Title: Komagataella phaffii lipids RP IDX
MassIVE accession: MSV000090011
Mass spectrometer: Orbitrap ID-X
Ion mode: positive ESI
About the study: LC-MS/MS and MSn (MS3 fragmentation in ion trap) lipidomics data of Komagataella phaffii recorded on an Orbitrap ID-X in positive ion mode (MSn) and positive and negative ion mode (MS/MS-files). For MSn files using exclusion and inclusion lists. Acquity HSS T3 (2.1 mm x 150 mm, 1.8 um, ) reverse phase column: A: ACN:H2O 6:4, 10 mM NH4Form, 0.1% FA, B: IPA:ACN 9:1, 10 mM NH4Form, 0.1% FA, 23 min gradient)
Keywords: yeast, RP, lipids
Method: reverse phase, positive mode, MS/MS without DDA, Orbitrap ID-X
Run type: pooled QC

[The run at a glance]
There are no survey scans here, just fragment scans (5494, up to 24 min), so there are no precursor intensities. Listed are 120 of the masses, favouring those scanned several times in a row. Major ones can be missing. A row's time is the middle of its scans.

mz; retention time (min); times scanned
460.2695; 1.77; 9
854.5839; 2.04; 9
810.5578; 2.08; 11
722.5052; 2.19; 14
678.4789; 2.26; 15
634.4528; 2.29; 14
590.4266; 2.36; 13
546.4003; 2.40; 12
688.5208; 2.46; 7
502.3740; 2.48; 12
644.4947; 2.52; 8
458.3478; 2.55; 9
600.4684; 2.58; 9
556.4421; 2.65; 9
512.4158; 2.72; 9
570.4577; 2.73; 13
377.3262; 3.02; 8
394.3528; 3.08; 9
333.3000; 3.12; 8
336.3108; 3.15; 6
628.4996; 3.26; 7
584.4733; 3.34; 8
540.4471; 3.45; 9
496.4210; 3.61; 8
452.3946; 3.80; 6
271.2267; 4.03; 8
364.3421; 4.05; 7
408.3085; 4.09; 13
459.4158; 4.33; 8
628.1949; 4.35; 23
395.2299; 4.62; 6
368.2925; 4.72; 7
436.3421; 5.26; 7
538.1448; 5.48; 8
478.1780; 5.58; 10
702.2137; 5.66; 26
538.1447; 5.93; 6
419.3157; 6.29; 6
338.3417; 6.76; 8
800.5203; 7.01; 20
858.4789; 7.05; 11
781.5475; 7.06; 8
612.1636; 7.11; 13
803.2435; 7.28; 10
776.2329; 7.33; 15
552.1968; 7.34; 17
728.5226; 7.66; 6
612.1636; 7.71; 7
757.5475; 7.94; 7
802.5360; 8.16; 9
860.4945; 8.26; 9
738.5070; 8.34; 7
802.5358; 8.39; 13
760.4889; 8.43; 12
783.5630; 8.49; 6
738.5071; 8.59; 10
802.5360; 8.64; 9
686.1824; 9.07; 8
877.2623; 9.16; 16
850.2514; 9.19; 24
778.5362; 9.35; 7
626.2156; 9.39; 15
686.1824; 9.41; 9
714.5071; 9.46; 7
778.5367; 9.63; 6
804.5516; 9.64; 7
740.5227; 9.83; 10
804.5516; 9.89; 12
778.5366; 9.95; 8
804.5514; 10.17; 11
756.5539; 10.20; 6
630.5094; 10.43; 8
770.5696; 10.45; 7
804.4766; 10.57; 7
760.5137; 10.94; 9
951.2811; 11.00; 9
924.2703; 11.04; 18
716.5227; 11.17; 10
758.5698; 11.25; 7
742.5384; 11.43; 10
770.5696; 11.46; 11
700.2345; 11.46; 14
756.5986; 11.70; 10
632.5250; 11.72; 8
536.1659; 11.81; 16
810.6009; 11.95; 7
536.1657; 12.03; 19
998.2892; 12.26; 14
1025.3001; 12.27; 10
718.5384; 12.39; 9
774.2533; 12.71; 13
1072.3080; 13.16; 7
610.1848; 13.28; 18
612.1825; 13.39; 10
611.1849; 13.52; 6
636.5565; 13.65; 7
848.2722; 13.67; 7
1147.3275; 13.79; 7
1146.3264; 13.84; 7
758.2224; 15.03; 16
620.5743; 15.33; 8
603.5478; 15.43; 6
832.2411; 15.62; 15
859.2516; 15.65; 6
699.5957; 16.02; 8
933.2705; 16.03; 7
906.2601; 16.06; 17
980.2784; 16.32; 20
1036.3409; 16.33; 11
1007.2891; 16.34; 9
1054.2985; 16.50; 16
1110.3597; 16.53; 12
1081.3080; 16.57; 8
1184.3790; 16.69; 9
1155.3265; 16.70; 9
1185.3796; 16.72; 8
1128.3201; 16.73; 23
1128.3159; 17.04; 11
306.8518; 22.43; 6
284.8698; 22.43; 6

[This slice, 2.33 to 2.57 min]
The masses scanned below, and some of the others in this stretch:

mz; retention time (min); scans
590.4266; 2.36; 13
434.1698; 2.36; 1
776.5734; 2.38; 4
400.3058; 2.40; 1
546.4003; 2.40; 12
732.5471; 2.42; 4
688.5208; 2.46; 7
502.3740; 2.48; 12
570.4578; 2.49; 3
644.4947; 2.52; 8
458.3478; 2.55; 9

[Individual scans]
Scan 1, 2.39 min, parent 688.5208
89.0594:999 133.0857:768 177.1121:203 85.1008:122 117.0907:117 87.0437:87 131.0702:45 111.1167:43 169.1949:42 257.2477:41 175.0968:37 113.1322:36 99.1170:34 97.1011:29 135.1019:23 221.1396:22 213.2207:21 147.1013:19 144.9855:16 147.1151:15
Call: Likely formula C34H70O12 ([M+NH4]+, ion C34H74NO12+). (p = 0.98). Likely class: Organooxygen compounds.
Assigned peaks: m/z 85.1008 C6H13+ | m/z 87.0437 C4H7O2+ | m/z 89.0594 C4H9O2+ | m/z 111.1167 C8H15+ | m/z 117.0907 C6H13O2+ | m/z 131.0702 C6H11O3+ | m/z 133.0857 C6H13O3+ | m/z 169.1949 C12H25+ | m/z 177.1121 C8H17O4+ | m/z 257.2477 C16H33O2+
Candidates for C34H70O12 [M+NH4]+, with the chance of each: CCCCCCCCCCCCOCCOCCOCCOCCOCCOCCOCCOCCOCCOCCOCCO (0.46) | CCCCCCCCCCOCC(C)OCC(C)OCCOCCOCCOCCOCCOCCOCCOCCOCCO (in silico) (0.06) | other (0.48)

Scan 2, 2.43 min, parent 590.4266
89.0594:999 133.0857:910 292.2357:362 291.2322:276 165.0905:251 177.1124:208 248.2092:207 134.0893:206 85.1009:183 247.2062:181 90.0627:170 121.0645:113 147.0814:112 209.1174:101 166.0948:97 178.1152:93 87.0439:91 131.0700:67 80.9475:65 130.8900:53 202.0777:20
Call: Tentatively CCCCCCCCCc1ccc(OCCOCCOCCOCCOCCOCCOCCOCCO)cc1 or a related isomer (C31H56O9, [M+NH4]+). (p = 0.52). Likely class: Phenol ethers.
Assigned peaks: m/z 85.1009 C6H13+ | m/z 87.0439 C4H7O2+ | m/z 121.0645 C8H9O+ | m/z 131.0700 C6H11O3+ | m/z 165.0905 C10H13O2+ | m/z 209.1174 C12H17O3+ | m/z 247.2062 C17H27O+ | m/z 291.2322 C19H31O2+
Candidates for C31H56O9 [M+NH4]+, with the chance of each: CCCCCCCCCc1ccc(OCCOCCOCCOCCOCCOCCOCCOCCO)cc1 (0.42) | CCCCCCC(C)(C)c1ccc(OCCOCCOCCOCCOCCOCCOCCOCCO)cc1 (0.07) | CCC(C)CCC(CC)c1ccc(OCCOCCOCCOCCOCCOCCOCCOCCO)cc1 (0.03) | other (0.48)

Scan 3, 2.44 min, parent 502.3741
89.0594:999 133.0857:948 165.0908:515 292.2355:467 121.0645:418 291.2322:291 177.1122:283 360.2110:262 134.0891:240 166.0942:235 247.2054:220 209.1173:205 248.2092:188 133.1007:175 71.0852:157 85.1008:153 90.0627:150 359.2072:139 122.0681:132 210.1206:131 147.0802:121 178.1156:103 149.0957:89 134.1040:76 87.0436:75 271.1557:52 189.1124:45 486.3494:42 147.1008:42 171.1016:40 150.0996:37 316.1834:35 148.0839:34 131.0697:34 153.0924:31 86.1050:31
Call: Likely formula C27H48O7 ([M+NH4]+, ion C27H52NO7+). (p = 0.98).
Assigned peaks: m/z 71.0852 C5H11+ | m/z 85.1008 C6H13+ | m/z 87.0436 C4H7O2+ | m/z 121.0645 C8H9O+ | m/z 133.1007 C10H13+ | m/z 147.0802 C10H11O+ | m/z 147.1008 C7H15O3+ | m/z 149.0957 C10H13O+ | m/z 165.0908 C10H13O2+ | m/z 171.1016 C9H15O3+ | m/z 189.1124 C9H17O4+ | m/z 209.1173 C12H17O3+ | m/z 247.2054 C17H27O+
Candidates for C27H48O7 [M+NH4]+, with the chance of each: CCCCCCC(C)(C)c1ccc(OCCOCCOCCOCCOCCOCCO)cc1 (0.08) | CCCCCCCCCc1ccc(OCCOCCOCCOCCOCCOCCO)cc1 (0.06) | other (0.86)

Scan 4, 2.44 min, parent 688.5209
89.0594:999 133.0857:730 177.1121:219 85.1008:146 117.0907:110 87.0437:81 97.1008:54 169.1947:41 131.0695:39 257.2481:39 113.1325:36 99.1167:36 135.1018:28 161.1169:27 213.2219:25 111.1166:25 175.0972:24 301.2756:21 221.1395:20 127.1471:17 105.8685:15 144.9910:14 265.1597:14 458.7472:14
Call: Likely formula C34H70O12 ([M+NH4]+, ion C34H74NO12+). (p = 0.98). Likely class: Organooxygen compounds.
Assigned peaks: m/z 85.1008 C6H13+ | m/z 87.0437 C4H7O2+ | m/z 89.0594 C4H9O2+ | m/z 97.1008 C7H13+ | m/z 117.0907 C6H13O2+ | m/z 133.0857 C6H13O3+ | m/z 169.1947 C12H25+ | m/z 177.1121 C8H17O4+
Candidates for C34H70O12 [M+NH4]+, with the chance of each: CCCCCCCCCCCCOCCOCCOCCOCCOCCOCCOCCOCCOCCOCCOCCO (0.46) | CCCCCCCCCCOCC(C)OCC(C)OCCOCCOCCOCCOCCOCCOCCOCCOCCO (in silico) (0.06) | other (0.48)

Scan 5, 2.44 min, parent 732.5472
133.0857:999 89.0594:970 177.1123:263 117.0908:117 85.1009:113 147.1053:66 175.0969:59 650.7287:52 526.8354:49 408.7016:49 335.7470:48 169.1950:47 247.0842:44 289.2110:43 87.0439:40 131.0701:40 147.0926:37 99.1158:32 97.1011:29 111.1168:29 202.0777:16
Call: Tentatively CCCCCCCCCCCCOCCOCCOCCOCCOCCOCCOCCOCCOCCOCCOCCOCCO or a related isomer (C36H74O13, [M+NH4]+). (p = 0.53). Likely class: Organooxygen compounds.
Assigned peaks: m/z 85.1009 C6H13+ | m/z 87.0439 C4H7O2+ | m/z 89.0594 C4H9O2+ | m/z 117.0908 C6H13O2+ | m/z 131.0701 C6H11O3+ | m/z 133.0857 C6H13O3+ | m/z 169.1950 C12H25+ | m/z 175.0969 C8H15O4+ | m/z 177.1123 C8H17O4+

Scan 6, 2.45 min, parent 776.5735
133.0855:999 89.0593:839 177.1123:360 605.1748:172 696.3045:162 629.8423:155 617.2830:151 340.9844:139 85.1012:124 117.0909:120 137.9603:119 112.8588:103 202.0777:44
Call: Best ion formula, uncertain: C38H82NO14+. (p = 0.59).
Assigned peaks: m/z 85.1012 C6H13+ | m/z 89.0593 C4H9O2+ | m/z 117.0909 C6H13O2+ | m/z 133.0855 C6H13O3+ | m/z 177.1123 C8H17O4+
Candidates for C38H78O14 [M+NH4]+, with the chance of each: CCCCCCCCCCCCOCCOCCOCCOCCOCCOCCOCCOCCOCCOCCOCCOCCOCCO (0.46) | other (0.54)

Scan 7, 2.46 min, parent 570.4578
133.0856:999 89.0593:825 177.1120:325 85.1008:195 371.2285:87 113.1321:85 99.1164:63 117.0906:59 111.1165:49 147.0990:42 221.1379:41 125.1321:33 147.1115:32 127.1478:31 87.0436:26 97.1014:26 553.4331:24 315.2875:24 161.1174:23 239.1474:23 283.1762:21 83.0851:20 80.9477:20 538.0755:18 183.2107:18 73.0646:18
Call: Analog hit: Polidocanol | CCCCCCCCCCCCOCCOCCOCCOCCOCCOCCOCCOCCOCCO | [M+NH4]+ | delta -30.0106 | -CH2O. So [M+NH4]+ of C29H60O9. The formula is firmer than the structure.
Assigned peaks: m/z 73.0646 C4H9O+ | m/z 83.0851 C6H11+ | m/z 85.1008 C6H13+ | m/z 87.0436 C4H7O2+ | m/z 89.0593 C4H9O2+ | m/z 97.1014 C7H13+ | m/z 99.1164 C7H15+ | m/z 111.1165 C8H15+ | m/z 113.1321 C8H17+ | m/z 117.0906 C6H13O2+ | m/z 125.1321 C9H17+ | m/z 127.1478 C9H19+ | m/z 133.0856 C6H13O3+ | m/z 161.1174 C8H17O3+ | m/z 177.1120 C8H17O4+ | m/z 183.2107 C13H27+ | m/z 221.1379 C10H21O5+

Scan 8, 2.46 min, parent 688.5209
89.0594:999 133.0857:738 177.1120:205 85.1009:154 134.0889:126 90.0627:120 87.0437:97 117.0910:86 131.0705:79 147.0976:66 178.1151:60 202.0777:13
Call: Likely formula C34H70O12 ([M+NH4]+, ion C34H74NO12+). (p = 0.85). Likely class: Organooxygen compounds.
Assigned peaks: m/z 85.1009 C6H13+ | m/z 87.0437 C4H7O2+ | m/z 89.0594 C4H9O2+ | m/z 117.0910 C6H13O2+ | m/z 131.0705 C6H11O3+ | m/z 133.0857 C6H13O3+ | m/z 177.1120 C8H17O4+
Candidates for C34H70O12 [M+NH4]+, with the chance of each: CCCCCCCCCCCCOCCOCCOCCOCCOCCOCCOCCOCCOCCOCCOCCO (0.36) | CCCCCCCCCCC(C)OCCOCCOCCOCCOCCOCCOCCOCCOCCOCCOCCO (in silico) (0.04) | other (0.60)

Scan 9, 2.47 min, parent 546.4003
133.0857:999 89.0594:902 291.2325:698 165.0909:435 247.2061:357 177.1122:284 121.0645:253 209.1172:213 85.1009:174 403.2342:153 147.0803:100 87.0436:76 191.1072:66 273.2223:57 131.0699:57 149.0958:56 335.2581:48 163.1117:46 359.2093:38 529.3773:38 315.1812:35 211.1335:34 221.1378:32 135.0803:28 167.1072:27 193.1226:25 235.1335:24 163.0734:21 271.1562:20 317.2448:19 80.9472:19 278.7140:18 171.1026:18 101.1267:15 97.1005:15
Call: Tentatively CCCCCCCCCc1ccc(OCCOCCOCCOCCOCCOCCOCCO)cc1 or a related isomer (C29H52O8, [M+NH4]+). (p = 0.52). Likely class: Benzene and substituted derivatives.
Assigned peaks: m/z 85.1009 C6H13+ | m/z 87.0436 C4H7O2+ | m/z 121.0645 C8H9O+ | m/z 131.0699 C6H11O3+ | m/z 147.0803 C10H11O+ | m/z 149.0958 C10H13O+ | m/z 163.1117 C11H15O+ | m/z 165.0909 C10H13O2+ | m/z 191.1072 C12H15O2+ | m/z 209.1172 C12H17O3+ | m/z 247.2061 C17H27O+
Candidates for C29H52O8 [M+NH4]+, with the chance of each: CCCCCCCCCc1ccc(OCCOCCOCCOCCOCCOCCOCCO)cc1 (0.22) | CCCCCCC(C)(C)c1ccc(OCCOCCOCCOCCOCCOCCOCCO)cc1 (0.18) | other (0.60)

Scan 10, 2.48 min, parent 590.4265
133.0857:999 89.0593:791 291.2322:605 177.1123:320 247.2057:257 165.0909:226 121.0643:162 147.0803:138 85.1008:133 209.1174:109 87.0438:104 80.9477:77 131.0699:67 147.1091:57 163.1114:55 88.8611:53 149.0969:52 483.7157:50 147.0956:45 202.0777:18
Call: Tentatively CCCCCCCCCc1ccc(OCCOCCOCCOCCOCCOCCOCCOCCO)cc1 or a related isomer (C31H56O9, [M+NH4]+). (p = 0.52). Likely class: Phenol ethers.
Assigned peaks: m/z 85.1008 C6H13+ | m/z 87.0438 C4H7O2+ | m/z 121.0643 C8H9O+ | m/z 131.0699 C6H11O3+ | m/z 147.0803 C10H11O+ | m/z 163.1114 C11H15O+ | m/z 165.0909 C10H13O2+ | m/z 209.1174 C12H17O3+ | m/z 247.2057 C17H27O+ | m/z 291.2322 C19H31O2+
Candidates for C31H56O9 [M+NH4]+, with the chance of each: CCCCCCCCCc1ccc(OCCOCCOCCOCCOCCOCCOCCOCCO)cc1 (0.30) | CCCCCCC(C)(C)c1ccc(OCCOCCOCCOCCOCCOCCOCCOCCO)cc1 (0.20) | other (0.50)

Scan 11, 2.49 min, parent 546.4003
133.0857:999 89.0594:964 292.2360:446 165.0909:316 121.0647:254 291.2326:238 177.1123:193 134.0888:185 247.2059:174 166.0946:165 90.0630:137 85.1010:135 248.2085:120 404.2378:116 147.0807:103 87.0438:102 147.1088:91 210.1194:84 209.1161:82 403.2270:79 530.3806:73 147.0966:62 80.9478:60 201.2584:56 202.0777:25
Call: Tentatively CCCCCCCCCc1ccc(OCCOCCOCCOCCOCCOCCOCCO)cc1 or a related isomer (C29H52O8, [M+NH4]+). (p = 0.52). Likely class: Benzene and substituted derivatives.
Assigned peaks: m/z 85.1010 C6H13+ | m/z 87.0438 C4H7O2+ | m/z 121.0647 C8H9O+ | m/z 147.0807 C10H11O+ | m/z 165.0909 C10H13O2+ | m/z 209.1161 C12H17O3+ | m/z 247.2059 C17H27O+
Candidates for C29H52O8 [M+NH4]+, with the chance of each: CCCCCCCCCc1ccc(OCCOCCOCCOCCOCCOCCOCCO)cc1 (0.22) | CCCCCCC(C)(C)c1ccc(OCCOCCOCCOCCOCCOCCOCCO)cc1 (0.18) | other (0.60)

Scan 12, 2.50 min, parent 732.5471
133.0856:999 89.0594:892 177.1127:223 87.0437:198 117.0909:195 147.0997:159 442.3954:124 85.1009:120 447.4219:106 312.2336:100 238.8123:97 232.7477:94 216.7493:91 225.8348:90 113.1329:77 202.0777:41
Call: Tentatively CCCCCCCCCCCCOCCOCCOCCOCCOCCOCCOCCOCCOCCOCCOCCOCCO or a related isomer (C36H74O13, [M+NH4]+). (p = 0.51). Likely class: Organooxygen compounds.
Assigned peaks: m/z 85.1009 C6H13+ | m/z 87.0437 C4H7O2+ | m/z 89.0594 C4H9O2+ | m/z 113.1329 C8H17+ | m/z 117.0909 C6H13O2+ | m/z 133.0856 C6H13O3+ | m/z 177.1127 C8H17O4+

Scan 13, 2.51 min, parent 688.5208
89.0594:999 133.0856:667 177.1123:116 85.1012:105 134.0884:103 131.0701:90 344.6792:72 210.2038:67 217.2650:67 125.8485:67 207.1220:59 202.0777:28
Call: Tentatively CCCCCCCCCCCCOCCOCCOCCOCCOCCOCCOCCOCCOCCOCCOCCO or a related isomer (C34H70O12, [M+NH4]+). (p = 0.57). Likely class: Organooxygen compounds.
Assigned peaks: m/z 85.1012 C6H13+ | m/z 89.0594 C4H9O2+ | m/z 131.0701 C6H11O3+ | m/z 133.0856 C6H13O3+ | m/z 177.1123 C8H17O4+ | m/z 207.1220 C9H19O5+

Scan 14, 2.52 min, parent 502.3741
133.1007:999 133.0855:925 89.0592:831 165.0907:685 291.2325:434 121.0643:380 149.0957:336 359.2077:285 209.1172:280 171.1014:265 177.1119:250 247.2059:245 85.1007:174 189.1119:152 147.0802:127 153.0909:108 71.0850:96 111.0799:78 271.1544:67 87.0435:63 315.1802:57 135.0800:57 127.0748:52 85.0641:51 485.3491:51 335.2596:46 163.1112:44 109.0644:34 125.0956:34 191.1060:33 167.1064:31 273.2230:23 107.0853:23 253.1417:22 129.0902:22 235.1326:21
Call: Tentatively CCCCCCCCCc1ccc(OCCOCCOCCOCCOCCOCCO)cc1 or a related isomer (C27H48O7, [M+NH4]+). (p = 0.52).
Assigned peaks: m/z 71.0850 C5H11+ | m/z 85.0641 C5H9O+ | m/z 85.1007 C6H13+ | m/z 87.0435 C4H7O2+ | m/z 111.0799 C7H11O+ | m/z 121.0643 C8H9O+ | m/z 127.0748 C7H11O2+ | m/z 133.1007 C10H13+ | m/z 135.0800 C9H11O+ | m/z 147.0802 C10H11O+ | m/z 149.0957 C10H13O+ | m/z 153.0909 C9H13O2+ | m/z 163.1112 C11H15O+ | m/z 165.0907 C10H13O2+ | m/z 171.1014 C9H15O3+ | m/z 189.1119 C9H17O4+ | m/z 209.1172 C12H17O3+ | m/z 247.2059 C17H27O+ | m/z 271.1544 C14H23O5+ | m/z 315.1802 C16H27O6+
Candidates for C27H48O7 [M+NH4]+, with the chance of each: CCCCCCCCCc1ccc(OCCOCCOCCOCCOCCOCCO)cc1 (0.32) | CCCCCCC(C)(C)c1ccc(OCCOCCOCCOCCOCCOCCO)cc1 (0.08) | CCCCCCCCCc1ccccc1OCCOCCOCCOCCOCCOCCO (0.06) | CCC(C)(C)CC(C)(C)c1ccc(OCCOCCOCCOCCOCCOCCO)cc1 (in silico) (0.03) | other (0.51)

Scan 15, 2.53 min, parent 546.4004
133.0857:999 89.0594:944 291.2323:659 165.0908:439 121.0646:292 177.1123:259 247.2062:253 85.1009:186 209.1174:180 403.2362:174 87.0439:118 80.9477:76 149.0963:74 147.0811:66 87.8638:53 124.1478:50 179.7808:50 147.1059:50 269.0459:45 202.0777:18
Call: Tentatively CCCCCCCCCc1ccc(OCCOCCOCCOCCOCCOCCOCCO)cc1 or a related isomer (C29H52O8, [M+NH4]+). (p = 0.52). Likely class: Benzene and substituted derivatives.
Assigned peaks: m/z 85.1009 C6H13+ | m/z 87.0439 C4H7O2+ | m/z 121.0646 C8H9O+ | m/z 147.0811 C10H11O+ | m/z 149.0963 C10H13O+ | m/z 165.0908 C10H13O2+ | m/z 209.1174 C12H17O3+
Candidates for C29H52O8 [M+NH4]+, with the chance of each: CCCCCCCCCc1ccc(OCCOCCOCCOCCOCCOCCOCCO)cc1 (0.22) | CCCCCCC(C)(C)c1ccc(OCCOCCOCCOCCOCCOCCOCCO)cc1 (0.18) | other (0.60)

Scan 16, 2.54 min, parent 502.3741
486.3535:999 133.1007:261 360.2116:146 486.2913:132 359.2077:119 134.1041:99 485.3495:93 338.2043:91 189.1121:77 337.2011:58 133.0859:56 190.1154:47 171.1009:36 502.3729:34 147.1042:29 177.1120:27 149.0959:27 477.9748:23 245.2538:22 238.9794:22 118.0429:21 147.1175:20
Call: Likely formula C27H48O7 ([M+NH4]+, ion C27H52NO7+). This scan alone may not settle the call. (p = 0.92).
Assigned peaks: m/z 133.1007 C10H13+ | m/z 189.1121 C9H17O4+ | m/z 502.3729 C27H52NO7+ precursor
Candidates for C27H48O7 [M+NH4]+, with the chance of each: CCCCCCC(C)(C)c1ccc(OCCOCCOCCOCCOCCOCCO)cc1 (0.07) | CCCCCCCCCc1ccc(OCCOCCOCCOCCOCCOCCO)cc1 (0.05) | other (0.88)

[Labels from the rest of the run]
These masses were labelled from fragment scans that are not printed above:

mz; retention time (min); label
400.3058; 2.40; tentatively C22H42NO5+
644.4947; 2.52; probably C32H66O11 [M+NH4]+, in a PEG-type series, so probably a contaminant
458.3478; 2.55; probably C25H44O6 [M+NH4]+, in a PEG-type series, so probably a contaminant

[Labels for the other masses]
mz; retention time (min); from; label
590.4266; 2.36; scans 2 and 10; tentatively CCCCCCCCCc1ccc(OCCOCCOCCOCCOCCOCCOCCOCCO)cc1 or an isomer, C31H56O9 [M+NH4]+, usually a lab contaminant
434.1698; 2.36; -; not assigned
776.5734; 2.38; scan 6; tentatively C38H82NO14+, in a PEG-type series, so probably a contaminant
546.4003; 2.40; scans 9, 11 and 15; tentatively CCCCCCCCCc1ccc(OCCOCCOCCOCCOCCOCCOCCO)cc1 or an isomer, C29H52O8 [M+NH4]+, usually a lab contaminant
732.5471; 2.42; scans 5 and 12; tentatively CCCCCCCCCCCCOCCOCCOCCOCCOCCOCCOCCOCCOCCOCCOCCOCCO or an isomer, C36H74O13 [M+NH4]+, usually a lab contaminant
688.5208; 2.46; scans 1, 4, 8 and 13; tentatively CCCCCCCCCCCCOCCOCCOCCOCCOCCOCCOCCOCCOCCOCCOCCO or an isomer, C34H70O12 [M+NH4]+, usually a lab contaminant
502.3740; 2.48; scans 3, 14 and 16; tentatively CCCCCCCCCc1ccc(OCCOCCOCCOCCOCCOCCO)cc1 or an isomer, C27H48O7 [M+NH4]+, usually a lab contaminant
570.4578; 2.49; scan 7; probably C29H60O9 [M+NH4]+